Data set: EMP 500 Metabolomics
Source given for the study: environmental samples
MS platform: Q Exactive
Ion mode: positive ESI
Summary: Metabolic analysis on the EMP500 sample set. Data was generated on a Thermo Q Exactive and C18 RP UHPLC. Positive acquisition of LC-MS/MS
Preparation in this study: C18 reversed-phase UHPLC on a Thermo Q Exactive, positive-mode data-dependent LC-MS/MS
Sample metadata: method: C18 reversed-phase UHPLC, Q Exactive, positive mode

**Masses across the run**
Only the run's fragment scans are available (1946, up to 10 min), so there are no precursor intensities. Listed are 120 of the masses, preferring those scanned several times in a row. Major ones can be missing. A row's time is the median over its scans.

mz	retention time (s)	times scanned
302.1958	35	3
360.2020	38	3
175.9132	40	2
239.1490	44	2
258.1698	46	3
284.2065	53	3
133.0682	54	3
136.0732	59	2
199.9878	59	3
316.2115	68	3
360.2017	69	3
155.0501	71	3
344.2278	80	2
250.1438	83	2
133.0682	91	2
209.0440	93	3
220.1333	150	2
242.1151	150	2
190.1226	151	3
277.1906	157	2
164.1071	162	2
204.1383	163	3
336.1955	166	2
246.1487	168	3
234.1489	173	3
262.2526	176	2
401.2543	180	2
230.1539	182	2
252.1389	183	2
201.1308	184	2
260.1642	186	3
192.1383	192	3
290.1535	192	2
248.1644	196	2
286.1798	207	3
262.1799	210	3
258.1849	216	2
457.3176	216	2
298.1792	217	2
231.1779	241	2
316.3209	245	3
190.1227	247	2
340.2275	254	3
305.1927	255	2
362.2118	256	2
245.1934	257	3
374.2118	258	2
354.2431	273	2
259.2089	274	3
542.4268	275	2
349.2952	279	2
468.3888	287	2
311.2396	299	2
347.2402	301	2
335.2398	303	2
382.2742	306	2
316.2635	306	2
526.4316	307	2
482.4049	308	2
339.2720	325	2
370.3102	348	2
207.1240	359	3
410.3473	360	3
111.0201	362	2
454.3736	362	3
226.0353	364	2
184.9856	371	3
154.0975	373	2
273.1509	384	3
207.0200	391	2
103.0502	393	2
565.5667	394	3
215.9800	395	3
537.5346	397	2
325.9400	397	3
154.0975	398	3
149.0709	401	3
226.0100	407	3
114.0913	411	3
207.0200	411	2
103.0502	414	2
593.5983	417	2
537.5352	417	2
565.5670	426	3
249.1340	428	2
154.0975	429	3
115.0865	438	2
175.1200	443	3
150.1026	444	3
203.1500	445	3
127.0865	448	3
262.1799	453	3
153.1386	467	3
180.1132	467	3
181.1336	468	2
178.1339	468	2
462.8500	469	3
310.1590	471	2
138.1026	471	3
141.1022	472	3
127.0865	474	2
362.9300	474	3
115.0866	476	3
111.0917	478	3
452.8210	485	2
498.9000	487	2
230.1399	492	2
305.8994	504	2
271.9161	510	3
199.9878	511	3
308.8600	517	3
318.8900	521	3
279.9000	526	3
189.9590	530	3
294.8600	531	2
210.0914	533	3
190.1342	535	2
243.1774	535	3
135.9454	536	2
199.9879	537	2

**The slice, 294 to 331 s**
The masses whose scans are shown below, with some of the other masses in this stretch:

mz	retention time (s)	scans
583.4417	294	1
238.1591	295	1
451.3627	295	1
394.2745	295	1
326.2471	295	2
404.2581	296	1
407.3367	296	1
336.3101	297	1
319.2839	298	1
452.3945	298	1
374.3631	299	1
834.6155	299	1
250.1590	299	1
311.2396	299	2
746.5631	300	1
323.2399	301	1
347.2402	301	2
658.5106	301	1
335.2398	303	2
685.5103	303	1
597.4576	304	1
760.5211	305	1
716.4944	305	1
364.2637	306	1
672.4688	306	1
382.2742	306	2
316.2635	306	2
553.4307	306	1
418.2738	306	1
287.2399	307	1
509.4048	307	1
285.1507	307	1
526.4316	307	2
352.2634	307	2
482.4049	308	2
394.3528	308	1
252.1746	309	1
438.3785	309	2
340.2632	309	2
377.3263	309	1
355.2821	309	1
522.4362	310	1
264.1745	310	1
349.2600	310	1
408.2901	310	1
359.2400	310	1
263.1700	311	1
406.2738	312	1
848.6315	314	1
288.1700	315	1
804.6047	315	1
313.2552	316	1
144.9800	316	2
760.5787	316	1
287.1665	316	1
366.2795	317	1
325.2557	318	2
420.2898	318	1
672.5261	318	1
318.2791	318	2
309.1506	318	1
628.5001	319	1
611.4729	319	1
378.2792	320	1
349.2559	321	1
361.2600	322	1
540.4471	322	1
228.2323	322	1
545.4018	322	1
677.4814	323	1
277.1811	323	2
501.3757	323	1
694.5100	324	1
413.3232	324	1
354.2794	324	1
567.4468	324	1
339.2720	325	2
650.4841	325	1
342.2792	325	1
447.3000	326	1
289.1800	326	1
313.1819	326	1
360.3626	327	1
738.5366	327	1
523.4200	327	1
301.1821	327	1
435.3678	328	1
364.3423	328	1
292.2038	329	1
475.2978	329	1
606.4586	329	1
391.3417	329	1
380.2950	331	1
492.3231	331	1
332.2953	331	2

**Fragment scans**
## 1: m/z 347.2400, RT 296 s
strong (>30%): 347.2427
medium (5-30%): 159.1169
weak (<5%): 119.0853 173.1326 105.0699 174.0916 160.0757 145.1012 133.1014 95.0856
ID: Small ions: 173.1326 C13H17+, 159.1169 C12H15+, 145.1012 C11H13+, 119.0853 C9H11+, 105.0699 C8H9+. Formula candidates: C22H35OS+, score 0.18. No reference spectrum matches.

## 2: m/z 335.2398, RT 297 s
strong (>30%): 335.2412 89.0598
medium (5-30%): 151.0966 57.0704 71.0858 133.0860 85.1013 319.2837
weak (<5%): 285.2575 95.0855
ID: Small ions: 95.0855 C7H11+, 89.0598 C4H9O2+, 85.1013 C6H13+, 71.0858 C5H11+, 57.0704 C4H9+. Often a marker: 89.0598 (polyethylene glycol unit); isomers are possible. No formula scored well. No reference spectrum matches.

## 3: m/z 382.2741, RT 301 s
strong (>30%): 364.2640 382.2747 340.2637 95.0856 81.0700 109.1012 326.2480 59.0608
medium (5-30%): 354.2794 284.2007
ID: Composition C25H36NO2+; not identified further. (p = 0.97)

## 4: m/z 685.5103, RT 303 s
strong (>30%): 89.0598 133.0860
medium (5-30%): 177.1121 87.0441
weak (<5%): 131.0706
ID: Tentative composition C35H73O12+. Another ion of the same compound would help confirm this. (p = 0.73)

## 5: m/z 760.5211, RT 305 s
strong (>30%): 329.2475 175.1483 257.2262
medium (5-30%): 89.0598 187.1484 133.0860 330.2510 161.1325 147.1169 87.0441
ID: Small ions: 161.1325 C12H17+, 147.1169 C11H15+, 89.0598 C4H9O2+, 87.0441 C4H7O2+. Often a marker: 89.0598 (polyethylene glycol unit); isomers are possible. No formula scored well. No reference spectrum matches.

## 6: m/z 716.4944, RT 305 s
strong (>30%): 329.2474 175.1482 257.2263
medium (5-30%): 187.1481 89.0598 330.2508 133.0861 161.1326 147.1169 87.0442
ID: Ion C38H70NO11+, likely [M+NH4]+ of C38H66O11; structure open. (p = 0.75).
Ranked candidates for C38H66O11 [M+NH4]+: CC(C)C1=CC2=CCC3C(C)(C(=O)OCCOCCOCCOCCOCCOCCOCCOCCOCCO)CCCC3(C)C2CC1 (in silico), p=17%; other, p=83%

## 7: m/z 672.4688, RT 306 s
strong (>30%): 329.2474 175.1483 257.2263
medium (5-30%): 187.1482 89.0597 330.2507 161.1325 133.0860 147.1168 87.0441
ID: Ion C36H66NO10+, likely [M+NH4]+ of C36H62O10; structure open. (p = 0.87)

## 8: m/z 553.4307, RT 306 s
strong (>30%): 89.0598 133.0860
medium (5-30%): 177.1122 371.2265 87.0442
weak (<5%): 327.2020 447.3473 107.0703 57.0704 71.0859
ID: Ion C29H61O9+, likely [M+H]+ of C29H60O9; structure open. (p = 0.82).
Ranked candidates for C29H60O9 [M+H]+: CCCCCCCCCCCC(C)OCCOCCOCCOCCOCCOCCOCCOCCO, p=14%; CCCCCCCCCCCCCOCCOCCOCCOCCOCCOCCOCCOCCO, p=11%; other, p=75%

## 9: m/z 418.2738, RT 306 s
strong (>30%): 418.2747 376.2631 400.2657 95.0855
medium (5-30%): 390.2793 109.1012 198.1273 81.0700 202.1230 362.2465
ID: Formula only (level 4): ion C28H36NO2+; adduct uncertain.

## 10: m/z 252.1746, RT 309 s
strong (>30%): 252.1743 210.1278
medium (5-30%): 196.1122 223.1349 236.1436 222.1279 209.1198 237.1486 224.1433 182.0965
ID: Ion C18H22N+, likely [M+H]+ of C18H21N; structure open. (p = 0.94)

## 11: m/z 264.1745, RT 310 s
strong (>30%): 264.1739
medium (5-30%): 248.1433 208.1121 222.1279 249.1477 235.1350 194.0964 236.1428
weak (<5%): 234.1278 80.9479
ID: Ion C19H22N+, likely [M+H]+ of C19H21N; structure open. (p = 0.95)

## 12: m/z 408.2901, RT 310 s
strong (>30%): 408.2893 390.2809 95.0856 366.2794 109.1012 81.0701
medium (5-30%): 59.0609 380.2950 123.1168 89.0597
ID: Composition C27H38NO2+; not identified further. (p = 0.95)

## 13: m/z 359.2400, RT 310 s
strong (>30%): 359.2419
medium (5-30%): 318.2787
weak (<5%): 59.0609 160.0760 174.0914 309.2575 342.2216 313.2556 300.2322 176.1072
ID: Small ions: 59.0609 C2H7N2+. No formula scored well. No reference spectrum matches.

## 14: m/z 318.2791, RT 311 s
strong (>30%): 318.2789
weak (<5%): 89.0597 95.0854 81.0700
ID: Tentative composition C21H36NO+. This scan alone may not settle the call.

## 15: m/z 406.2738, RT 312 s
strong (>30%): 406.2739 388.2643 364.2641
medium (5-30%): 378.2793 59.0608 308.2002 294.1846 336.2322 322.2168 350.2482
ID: Tentative composition C27H36NO2+. (p = 0.72)

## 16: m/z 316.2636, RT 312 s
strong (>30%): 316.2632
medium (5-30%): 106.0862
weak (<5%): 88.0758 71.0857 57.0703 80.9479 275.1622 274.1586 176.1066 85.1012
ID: Tentative composition C21H34NO+. Another ion of the same compound would help confirm this.

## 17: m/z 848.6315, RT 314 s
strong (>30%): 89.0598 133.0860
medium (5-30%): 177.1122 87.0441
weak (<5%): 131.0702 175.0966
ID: Tentative composition C42H90NO15+. (p = 0.58).
Ranked candidates for C42H86O15 [M+NH4]+: CCCCCCCCCCCCCCOCCOCCOCCOCCOCCOCCOCCOCCOCCOCCOCCOCCOCCOCCO, p=46%; other, p=54%

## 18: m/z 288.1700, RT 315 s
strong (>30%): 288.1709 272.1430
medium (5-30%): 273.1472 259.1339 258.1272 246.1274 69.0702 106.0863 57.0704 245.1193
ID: Small ions: 106.0863 C4H12NO2+, 69.0702 C5H9+, 57.0704 C4H9+. No formula scored well. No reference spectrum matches.

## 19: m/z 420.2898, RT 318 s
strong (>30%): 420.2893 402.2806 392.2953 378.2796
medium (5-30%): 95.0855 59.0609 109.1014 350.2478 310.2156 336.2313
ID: Tentative composition C28H38NO2+. (p = 0.72)

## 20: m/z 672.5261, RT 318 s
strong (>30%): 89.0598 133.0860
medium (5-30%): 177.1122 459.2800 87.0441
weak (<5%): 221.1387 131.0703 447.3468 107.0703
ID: Ion C34H74NO11+, likely [M+NH4]+ of C34H70O11; structure open. (p = 0.93).
Ranked candidates for C34H70O11 [M+NH4]+: CCCCCCCCCCCCCCOCCOCCOCCOCCOCCOCCOCCOCCOCCOCCO, p=28%; CCCCCCCCCCCCC(C)OCCOCCOCCOCCOCCOCCOCCOCCOCCOCCO (in silico), p=5%; other, p=67%

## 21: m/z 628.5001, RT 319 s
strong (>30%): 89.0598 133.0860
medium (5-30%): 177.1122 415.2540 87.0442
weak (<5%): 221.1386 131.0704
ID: [M+NH4]+ of C32H66O10; a weak lead is CCCCCCCCCCCCCCOCCOCCOCCOCCOCCOCCOCCOCCOCCO or something close to it. (p = 0.66) Likely class: Organooxygen compounds.

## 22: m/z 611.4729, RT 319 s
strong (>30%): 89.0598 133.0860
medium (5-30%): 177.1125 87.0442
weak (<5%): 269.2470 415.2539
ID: Elutes with scan 21, and the two masses fit one molecule, C32H66O10, as [M+NH4]+ there and [M+H]+ here. The ion is then C32H67O10+.

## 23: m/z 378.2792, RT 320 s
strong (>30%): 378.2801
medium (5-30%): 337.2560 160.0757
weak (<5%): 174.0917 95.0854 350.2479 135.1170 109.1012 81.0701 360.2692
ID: Mass differences fit H2O to 360.2692, C2H4 to 350.2479. Tentative composition C26H36NO+. (p = 0.56)

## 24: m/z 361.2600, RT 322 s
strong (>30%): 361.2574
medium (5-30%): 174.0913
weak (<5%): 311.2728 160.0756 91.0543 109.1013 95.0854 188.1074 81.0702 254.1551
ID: Small ions: 109.1013 C8H13+, 95.0854 C7H11+, 91.0543 C7H7+, 81.0702 C6H9+. Often a marker: 91.0543 (benzyl or tropylium); isomers are possible. No formula scored well. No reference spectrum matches.

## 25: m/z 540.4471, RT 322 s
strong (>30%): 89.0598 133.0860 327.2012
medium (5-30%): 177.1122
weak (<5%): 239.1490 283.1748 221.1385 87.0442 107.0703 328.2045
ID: [M+NH4]+ of C28H58O8; a weak lead is CCCCCCCCCCCCCCOCCOCCOCCOCCOCCOCCOCCO or something close to it. (p = 0.61)

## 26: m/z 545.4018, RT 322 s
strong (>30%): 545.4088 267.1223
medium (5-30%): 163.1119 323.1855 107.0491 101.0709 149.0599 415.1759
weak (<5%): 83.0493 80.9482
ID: Appears at about the same time as scan 25, and the two masses fit one molecule, C28H58O8, as [M+NH4]+ there and [M+Na]+ here. From this scan alone: Small ions: 101.0709 C4H9N2O+, 83.0493 C5H7O+. No formula scored well. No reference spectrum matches.

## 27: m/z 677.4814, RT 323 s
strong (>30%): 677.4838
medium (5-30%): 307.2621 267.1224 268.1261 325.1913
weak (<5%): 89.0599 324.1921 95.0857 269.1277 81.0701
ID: Elutes with scan 20, and together they fit one molecule, C34H70O11, as [M+NH4]+ there and [M+Na]+ here. The ion is then C34H70NaO11+.

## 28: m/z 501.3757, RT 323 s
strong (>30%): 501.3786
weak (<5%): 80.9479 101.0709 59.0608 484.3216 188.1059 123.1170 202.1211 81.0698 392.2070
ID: Small ions: 123.1170 C9H15+, 101.0709 C4H9N2O+, 81.0698 C6H9+, 59.0608 C2H7N2+. No formula scored well. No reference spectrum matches.

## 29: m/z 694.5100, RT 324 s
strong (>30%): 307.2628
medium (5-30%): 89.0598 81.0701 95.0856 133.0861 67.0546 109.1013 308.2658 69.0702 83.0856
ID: Ion C36H72NO11+, likely [M+NH4]+ of C36H68O11; structure open. (p = 0.92).
Ranked candidates for C36H68O11 [M+NH4]+: CCCCCC=CCC=CCCCCCCCC(=O)OCCOCCOCCOCCOCCOCCOCCOCCOCCO (in silico), p=22%; other, p=78%

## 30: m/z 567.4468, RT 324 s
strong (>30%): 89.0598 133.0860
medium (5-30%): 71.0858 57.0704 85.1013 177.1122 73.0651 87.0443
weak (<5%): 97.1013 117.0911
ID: [M+H]+ of C30H62O9; a weak lead is CCCCCCCCCCCCCCOCCOCCOCCOCCOCCOCCOCCOCCO or something close to it. (p = 0.52)

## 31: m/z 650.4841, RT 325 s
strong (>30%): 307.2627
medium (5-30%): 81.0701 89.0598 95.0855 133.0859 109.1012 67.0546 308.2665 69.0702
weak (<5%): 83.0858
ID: Ion C34H68NO10+, likely [M+NH4]+ of C34H64O10; structure open. (p = 0.93). Likely class: Fatty Acyls.
Ranked candidates for C34H64O10 [M+NH4]+: CCCCCC=CCC=CCCCCCCCC(=O)OCCOCCOCCOCCOCCOCCOCCOCCO (in silico), p=19%; other, p=81%

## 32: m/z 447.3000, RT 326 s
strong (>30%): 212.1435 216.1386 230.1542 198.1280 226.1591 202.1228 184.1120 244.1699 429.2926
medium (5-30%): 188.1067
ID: Ion C29H39N2O2+, likely [M+H]+ of C29H38N2O2; structure open. (p = 0.84)

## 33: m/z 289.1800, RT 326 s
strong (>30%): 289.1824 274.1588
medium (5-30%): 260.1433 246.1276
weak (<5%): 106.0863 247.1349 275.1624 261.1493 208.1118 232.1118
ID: No formula scored well. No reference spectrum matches.

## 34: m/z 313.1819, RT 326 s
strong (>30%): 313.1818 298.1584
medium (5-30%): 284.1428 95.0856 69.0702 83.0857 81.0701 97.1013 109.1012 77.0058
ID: Tentative composition C20H25O3+. Possibly formed in the source.

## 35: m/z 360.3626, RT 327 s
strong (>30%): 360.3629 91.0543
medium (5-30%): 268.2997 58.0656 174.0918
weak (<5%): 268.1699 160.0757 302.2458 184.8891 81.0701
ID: Cetalkonium, CCCCCCCCCCCCCCCC[N+](C)(C)Cc1ccccc1 or a close isomer (C25H46N, [M]+). (p = 0.91)

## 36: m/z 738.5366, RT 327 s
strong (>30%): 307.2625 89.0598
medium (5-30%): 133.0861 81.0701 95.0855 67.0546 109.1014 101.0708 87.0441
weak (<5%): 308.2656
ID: [M+NH4]+ of C38H72O12; a weak lead is CCCCCC=CCC=CCCCCCCCC(=O)OCCOCCOCCOCCOCCOCCOCCOCCOCCOCCO or something close to it. (p = 0.65)

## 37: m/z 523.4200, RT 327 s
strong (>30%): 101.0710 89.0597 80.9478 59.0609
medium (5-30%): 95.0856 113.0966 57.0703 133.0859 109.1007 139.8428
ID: Tentative composition C28H59O8+. Another ion of the same compound would help confirm this.

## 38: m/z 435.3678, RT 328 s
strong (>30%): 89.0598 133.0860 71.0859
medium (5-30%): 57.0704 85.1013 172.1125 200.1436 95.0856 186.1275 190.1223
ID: Ion C24H51O6+, likely [M+H]+ of C24H50O6; structure open. (p = 0.94).
Ranked candidates for C24H50O6 [M+H]+: CCCCCCCCCCCCCCOCCOCCOCCOCCOCCO, p=53%; other, p=47%

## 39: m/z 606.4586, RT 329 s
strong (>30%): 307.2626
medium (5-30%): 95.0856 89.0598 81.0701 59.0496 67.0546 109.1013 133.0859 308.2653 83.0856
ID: Ion C32H64NO9+, likely [M+NH4]+ of C32H60O9; structure open. (p = 0.87). Likely class: Fatty Acyls.
Ranked candidates for C32H60O9 [M+NH4]+: CCCCCC=CCC=CCCCCCCCC(=O)OCCOCCOCCOCCOCCOCCOCCO (in silico), p=18%; other, p=82%

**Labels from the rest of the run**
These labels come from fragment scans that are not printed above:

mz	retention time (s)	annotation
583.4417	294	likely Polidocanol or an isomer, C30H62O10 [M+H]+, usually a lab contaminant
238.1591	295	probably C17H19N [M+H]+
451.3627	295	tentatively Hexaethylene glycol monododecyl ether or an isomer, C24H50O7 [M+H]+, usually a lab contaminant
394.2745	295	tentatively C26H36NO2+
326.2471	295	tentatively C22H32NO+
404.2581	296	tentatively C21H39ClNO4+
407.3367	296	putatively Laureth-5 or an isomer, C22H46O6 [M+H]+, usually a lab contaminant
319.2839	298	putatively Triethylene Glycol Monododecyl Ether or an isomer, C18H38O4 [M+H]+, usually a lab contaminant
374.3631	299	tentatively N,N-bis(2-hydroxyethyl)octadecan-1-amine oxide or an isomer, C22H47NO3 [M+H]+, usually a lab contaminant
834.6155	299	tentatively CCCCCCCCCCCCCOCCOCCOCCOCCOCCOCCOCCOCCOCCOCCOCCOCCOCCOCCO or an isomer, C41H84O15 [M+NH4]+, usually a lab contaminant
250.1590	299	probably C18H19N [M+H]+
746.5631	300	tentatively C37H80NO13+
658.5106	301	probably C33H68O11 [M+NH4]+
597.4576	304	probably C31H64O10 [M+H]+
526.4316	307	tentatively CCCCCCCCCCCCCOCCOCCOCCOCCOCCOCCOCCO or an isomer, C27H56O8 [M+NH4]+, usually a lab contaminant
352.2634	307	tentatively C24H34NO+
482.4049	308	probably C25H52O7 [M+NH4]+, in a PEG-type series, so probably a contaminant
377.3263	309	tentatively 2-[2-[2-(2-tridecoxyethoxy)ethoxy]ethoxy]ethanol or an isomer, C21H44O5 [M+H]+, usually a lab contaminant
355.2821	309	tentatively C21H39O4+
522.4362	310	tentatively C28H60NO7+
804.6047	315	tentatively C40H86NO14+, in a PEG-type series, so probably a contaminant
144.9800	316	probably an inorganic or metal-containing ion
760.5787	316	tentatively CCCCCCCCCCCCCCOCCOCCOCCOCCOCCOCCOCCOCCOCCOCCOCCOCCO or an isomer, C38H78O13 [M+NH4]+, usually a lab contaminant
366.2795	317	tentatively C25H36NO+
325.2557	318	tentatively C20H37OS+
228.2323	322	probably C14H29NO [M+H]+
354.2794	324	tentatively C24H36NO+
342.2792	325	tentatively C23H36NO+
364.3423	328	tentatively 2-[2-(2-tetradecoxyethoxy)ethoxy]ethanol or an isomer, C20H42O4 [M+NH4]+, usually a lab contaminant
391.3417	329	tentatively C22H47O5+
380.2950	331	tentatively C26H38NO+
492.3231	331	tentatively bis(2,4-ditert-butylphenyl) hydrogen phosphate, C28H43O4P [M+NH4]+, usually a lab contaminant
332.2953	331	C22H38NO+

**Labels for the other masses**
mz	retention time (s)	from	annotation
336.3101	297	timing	probably [M+NH4]+ of the molecule that gives 319.2839 (putatively Triethylene Glycol Monododecyl Ether or an isomer), usually a lab contaminant
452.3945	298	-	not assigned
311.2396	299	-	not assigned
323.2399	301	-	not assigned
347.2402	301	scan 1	not assigned
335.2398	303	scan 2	not assigned
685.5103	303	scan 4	tentatively C35H73O12+
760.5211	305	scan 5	not assigned
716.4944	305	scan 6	probably C38H66O11 [M+NH4]+
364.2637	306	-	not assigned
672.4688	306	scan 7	probably C36H62O10 [M+NH4]+
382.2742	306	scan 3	C25H36NO2+
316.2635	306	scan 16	tentatively C21H34NO+
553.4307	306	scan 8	probably C29H60O9 [M+H]+
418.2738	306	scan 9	C28H36NO2+
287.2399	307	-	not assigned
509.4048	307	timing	probably [M+H]+ of the molecule that gives 526.4316 (tentatively CCCCCCCCCCCCCOCCOCCOCCOCCOCCOCCOCCO or an isomer), usually a lab contaminant
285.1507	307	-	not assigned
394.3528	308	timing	probably [M+NH4]+ of the molecule that gives 377.3263 (C21H44O5), usually a lab contaminant
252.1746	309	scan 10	probably C18H21N [M+H]+
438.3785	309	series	probably an ethoxylated polymer, in a series with steps of C2H4O
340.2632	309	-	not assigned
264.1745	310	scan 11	probably C19H21N [M+H]+
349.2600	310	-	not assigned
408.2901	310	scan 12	C27H38NO2+
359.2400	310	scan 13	not assigned
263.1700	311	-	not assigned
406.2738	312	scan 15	tentatively C27H36NO2+
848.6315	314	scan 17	tentatively C42H90NO15+, in a PEG-type series, so probably a contaminant
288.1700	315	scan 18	not assigned
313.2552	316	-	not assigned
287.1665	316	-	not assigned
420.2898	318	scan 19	tentatively C28H38NO2+
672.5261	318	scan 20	probably C34H70O11 [M+NH4]+, in a PEG-type series, so probably a contaminant
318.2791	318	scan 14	tentatively C21H36NO+
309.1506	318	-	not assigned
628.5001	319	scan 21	tentatively CCCCCCCCCCCCCCOCCOCCOCCOCCOCCOCCOCCOCCOCCO or an isomer, C32H66O10 [M+NH4]+, usually a lab contaminant
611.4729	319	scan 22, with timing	probably [M+H]+ of the molecule that gives 628.5001 (tentatively CCCCCCCCCCCCCCOCCOCCOCCOCCOCCOCCOCCOCCOCCO or an isomer), usually a lab contaminant
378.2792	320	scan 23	tentatively C26H36NO+
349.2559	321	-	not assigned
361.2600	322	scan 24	not assigned
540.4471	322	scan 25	tentatively CCCCCCCCCCCCCCOCCOCCOCCOCCOCCOCCOCCO or an isomer, C28H58O8 [M+NH4]+, usually a lab contaminant
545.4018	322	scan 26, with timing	probably [M+Na]+ of the molecule that gives 540.4471 (tentatively CCCCCCCCCCCCCCOCCOCCOCCOCCOCCOCCOCCO or an isomer), usually a lab contaminant
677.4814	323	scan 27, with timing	probably [M+Na]+ of the molecule that gives 672.5261 (C34H70O11), in a PEG-type series, so probably a contaminant
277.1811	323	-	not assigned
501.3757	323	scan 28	not assigned
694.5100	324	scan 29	probably C36H68O11 [M+NH4]+
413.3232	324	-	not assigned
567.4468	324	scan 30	tentatively CCCCCCCCCCCCCCOCCOCCOCCOCCOCCOCCOCCOCCO or an isomer, C30H62O9 [M+H]+, usually a lab contaminant
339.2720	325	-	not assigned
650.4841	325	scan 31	probably C34H64O10 [M+NH4]+
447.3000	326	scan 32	probably C29H38N2O2 [M+H]+
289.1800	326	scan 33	not assigned
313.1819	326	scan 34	tentatively C20H25O3+
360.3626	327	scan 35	Cetalkonium or an isomer, C25H46N [M]+, usually a lab contaminant
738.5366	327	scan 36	tentatively CCCCCC=CCC=CCCCCCCCC(=O)OCCOCCOCCOCCOCCOCCOCCOCCOCCOCCO or an isomer, C38H72O12 [M+NH4]+, usually a lab contaminant
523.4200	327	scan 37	tentatively C28H59O8+
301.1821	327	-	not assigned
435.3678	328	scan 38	probably C24H50O6 [M+H]+
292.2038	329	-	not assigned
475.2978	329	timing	probably [M+H]+ of the molecule that gives 492.3231 (C28H43O4P), usually a lab contaminant
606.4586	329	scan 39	probably C32H60O9 [M+NH4]+

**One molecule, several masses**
- At 298 s, 2 masses probably come from one molecule, putatively Triethylene Glycol Monododecyl Ether or an isomer (C18H38O4), usually a lab contaminant: 319.2839 [M+H]+ and 336.3101 [M+NH4]+.
- At 307 s, 2 masses probably come from one molecule, tentatively CCCCCCCCCCCCCOCCOCCOCCOCCOCCOCCOCCO or an isomer (C27H56O8), usually a lab contaminant: 526.4316 [M+NH4]+ and 509.4048 [M+H]+.
- At 309 s, 2 masses probably come from one molecule, tentatively 2-[2-[2-(2-tridecoxyethoxy)ethoxy]ethoxy]ethanol or an isomer (C21H44O5), usually a lab contaminant: 377.3263 [M+H]+ and 394.3528 [M+NH4]+.
- At 318 s, 2 masses probably come from one molecule, C34H70O11, in a PEG-type series, so probably a contaminant: 672.5261 [M+NH4]+ and 677.4814 [M+Na]+.
- At 319 s, 2 masses probably come from one molecule, tentatively CCCCCCCCCCCCCCOCCOCCOCCOCCOCCOCCOCCOCCOCCO or an isomer (C32H66O10), usually a lab contaminant: 628.5001 [M+NH4]+ and 611.4729 [M+H]+.
- At 322 s, 2 masses probably come from one molecule, tentatively CCCCCCCCCCCCCCOCCOCCOCCOCCOCCOCCOCCO or an isomer (C28H58O8), usually a lab contaminant: 540.4471 [M+NH4]+ and 545.4018 [M+Na]+.
- At 331 s, 2 masses probably come from one molecule, tentatively bis(2,4-ditert-butylphenyl) hydrogen phosphate (C28H43O4P), usually a lab contaminant: 492.3231 [M+NH4]+ and 475.2978 [M+H]+.